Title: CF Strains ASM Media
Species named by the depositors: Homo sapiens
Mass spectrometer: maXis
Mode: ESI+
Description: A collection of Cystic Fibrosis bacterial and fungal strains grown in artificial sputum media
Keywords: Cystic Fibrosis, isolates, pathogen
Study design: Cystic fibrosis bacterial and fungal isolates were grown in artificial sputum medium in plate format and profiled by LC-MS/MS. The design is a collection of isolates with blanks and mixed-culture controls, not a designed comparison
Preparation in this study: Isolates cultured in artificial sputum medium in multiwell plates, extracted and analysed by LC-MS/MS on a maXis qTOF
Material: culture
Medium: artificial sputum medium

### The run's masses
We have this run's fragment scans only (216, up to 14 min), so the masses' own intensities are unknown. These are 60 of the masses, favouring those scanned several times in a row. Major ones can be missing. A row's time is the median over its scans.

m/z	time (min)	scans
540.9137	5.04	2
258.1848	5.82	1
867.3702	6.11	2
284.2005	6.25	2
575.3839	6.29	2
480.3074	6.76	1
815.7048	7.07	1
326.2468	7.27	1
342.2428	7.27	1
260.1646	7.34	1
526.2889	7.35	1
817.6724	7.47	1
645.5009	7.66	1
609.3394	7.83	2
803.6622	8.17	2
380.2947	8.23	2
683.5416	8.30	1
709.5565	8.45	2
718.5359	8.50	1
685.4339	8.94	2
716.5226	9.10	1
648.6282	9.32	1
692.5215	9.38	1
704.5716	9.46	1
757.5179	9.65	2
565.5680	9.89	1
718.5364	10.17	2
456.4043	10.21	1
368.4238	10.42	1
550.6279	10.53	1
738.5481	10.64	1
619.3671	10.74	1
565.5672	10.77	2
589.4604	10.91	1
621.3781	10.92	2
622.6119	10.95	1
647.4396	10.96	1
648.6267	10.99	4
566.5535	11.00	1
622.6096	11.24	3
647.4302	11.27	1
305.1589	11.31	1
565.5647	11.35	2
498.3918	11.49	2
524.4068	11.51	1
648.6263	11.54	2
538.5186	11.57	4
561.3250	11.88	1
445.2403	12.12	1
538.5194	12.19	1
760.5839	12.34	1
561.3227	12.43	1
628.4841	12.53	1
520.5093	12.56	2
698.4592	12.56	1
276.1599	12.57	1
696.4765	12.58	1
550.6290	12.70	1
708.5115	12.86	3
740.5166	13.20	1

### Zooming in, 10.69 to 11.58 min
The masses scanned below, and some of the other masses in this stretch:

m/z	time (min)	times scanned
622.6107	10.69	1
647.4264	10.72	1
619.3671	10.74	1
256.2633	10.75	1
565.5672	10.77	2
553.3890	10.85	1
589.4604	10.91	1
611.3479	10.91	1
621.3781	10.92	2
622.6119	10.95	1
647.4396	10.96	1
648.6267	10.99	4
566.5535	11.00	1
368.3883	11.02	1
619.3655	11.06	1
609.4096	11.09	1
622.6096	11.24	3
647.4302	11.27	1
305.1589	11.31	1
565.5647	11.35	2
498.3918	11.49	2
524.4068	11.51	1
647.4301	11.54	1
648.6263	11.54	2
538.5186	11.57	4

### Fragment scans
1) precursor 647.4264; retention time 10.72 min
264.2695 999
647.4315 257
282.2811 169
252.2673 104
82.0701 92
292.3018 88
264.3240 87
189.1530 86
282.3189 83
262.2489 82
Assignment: Unassigned.

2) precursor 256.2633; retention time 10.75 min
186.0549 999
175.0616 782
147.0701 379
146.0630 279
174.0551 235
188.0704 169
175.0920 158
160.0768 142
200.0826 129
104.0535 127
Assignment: Best ion formula, uncertain: C16H34NO+. Some main peaks are unassigned, so the spectrum may be mixed.

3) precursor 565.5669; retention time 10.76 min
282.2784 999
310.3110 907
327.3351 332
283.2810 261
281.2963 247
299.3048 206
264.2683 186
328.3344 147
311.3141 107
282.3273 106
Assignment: Best ion formula, uncertain: C36H73N2O2+. (p = 0.59).
Peaks:
  264.2683 C18H34N+
  281.2963 C18H37N2+
  282.2784 C18H36NO+
  299.3048 C18H39N2O+
  310.3110 C20H40NO+
  327.3351 C20H43N2O+
Possible structures for C36H72N2O2 [M+H]+ (probability):
  N-[2-(hexadecanoylamino)ethyl]octadecanamide, CCCCCCCCCCCCCCCCCC(=O)NCCNC(=O)CCCCCCCCCCCCCCC: 0.26
  N-[4-(hexadecanoylamino)butyl]hexadecanamide, CCCCCCCCCCCCCCCC(=O)NCCCCNC(=O)CCCCCCCCCCCCCCC: 0.08
  none of these: 0.66

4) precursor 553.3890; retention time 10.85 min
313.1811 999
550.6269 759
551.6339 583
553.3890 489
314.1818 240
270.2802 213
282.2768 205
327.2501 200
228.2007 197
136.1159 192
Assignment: Best ion formula, uncertain: C33H54NaO5+. A better scan would help confirm this. Some main peaks are unassigned, so the spectrum may be mixed.

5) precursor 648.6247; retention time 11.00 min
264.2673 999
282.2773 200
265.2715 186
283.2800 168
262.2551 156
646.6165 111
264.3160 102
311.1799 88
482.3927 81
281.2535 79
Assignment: Probably Cer 42:2;O2, C42H81NO3, as [M+H]+. (p = 0.74).
Peaks:
  262.2551 C18H32N+
  264.2673 C18H34N+
  282.2773 C18H36NO+

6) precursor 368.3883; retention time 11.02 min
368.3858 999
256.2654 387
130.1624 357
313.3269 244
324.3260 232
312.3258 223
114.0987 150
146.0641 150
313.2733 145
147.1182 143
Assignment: Best ion formula, uncertain: C24H50NO+.

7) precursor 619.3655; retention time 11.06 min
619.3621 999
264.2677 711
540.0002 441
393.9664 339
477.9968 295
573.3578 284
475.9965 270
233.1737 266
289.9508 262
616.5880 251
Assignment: Precursor loses CH2O2 to 573.3578.

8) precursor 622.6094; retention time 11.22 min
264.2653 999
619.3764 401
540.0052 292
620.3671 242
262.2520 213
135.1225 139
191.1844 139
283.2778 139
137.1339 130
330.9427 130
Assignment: Best ion formula, uncertain: C40H80NO3+. A better scan would help confirm this. Some main peaks are unassigned, so the spectrum may be mixed.

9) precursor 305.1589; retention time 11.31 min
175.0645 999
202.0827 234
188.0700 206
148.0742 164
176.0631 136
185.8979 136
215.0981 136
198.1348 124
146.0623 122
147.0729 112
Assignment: No confident match or formula.

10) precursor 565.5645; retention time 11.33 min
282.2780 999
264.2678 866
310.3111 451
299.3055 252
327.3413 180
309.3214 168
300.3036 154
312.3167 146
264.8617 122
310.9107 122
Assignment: [M+H]+ of C36H72N2O2; a weak lead is CCCCCCCCCCCCCC=CC(O)C(CN)NC(=O)CCCCCCCCCCCCCCCCC or something close to it. A better scan would help confirm this. (p = 0.58).
Peaks:
  264.2678 C18H34N+
  282.2780 C18H36NO+
  299.3055 C18H39N2O+
  310.3111 C20H40NO+

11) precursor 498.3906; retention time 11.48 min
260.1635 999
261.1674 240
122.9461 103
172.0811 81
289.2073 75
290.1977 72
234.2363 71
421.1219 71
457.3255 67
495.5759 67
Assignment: Ion formula C32H52NO3+; adduct and structure open. A better scan would help confirm this. (p = 0.90).
Peaks:
  260.1635 C16H22NO2+

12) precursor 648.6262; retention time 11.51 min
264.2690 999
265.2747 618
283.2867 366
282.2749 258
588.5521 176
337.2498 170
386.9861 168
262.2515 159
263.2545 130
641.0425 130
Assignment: Probably Cer 42:2;O2, C42H81NO3, as [M+H]+. (p = 0.74).
Peaks:
  262.2515 C18H32N+
  264.2690 C18H34N+

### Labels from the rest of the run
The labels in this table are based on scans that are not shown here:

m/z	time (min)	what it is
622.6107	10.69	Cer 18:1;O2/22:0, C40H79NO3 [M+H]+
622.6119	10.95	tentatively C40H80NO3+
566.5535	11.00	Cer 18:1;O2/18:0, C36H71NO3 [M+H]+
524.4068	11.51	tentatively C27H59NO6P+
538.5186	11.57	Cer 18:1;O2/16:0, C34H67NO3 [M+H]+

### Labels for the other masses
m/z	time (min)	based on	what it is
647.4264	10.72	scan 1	no label
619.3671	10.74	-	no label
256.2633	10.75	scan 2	tentatively C16H34NO+ (the spectrum may be mixed)
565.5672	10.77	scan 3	tentatively C36H73N2O2+
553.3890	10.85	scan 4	tentatively C33H54NaO5+ (the spectrum may be mixed)
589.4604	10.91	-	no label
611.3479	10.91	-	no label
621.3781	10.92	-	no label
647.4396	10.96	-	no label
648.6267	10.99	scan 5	likely Cer 42:2;O2, C42H81NO3 [M+H]+
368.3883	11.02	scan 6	tentatively C24H50NO+
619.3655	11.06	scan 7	no label
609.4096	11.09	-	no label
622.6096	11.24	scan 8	tentatively C40H80NO3+ (the spectrum may be mixed)
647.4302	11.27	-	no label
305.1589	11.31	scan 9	no label
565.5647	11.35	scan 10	tentatively CCCCCCCCCCCCCC=CC(O)C(CN)NC(=O)CCCCCCCCCCCCCCCCC or an isomer, C36H72N2O2 [M+H]+
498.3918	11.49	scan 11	probably C32H52NO3+
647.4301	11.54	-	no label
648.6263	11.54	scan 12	likely Cer 42:2;O2, C42H81NO3 [M+H]+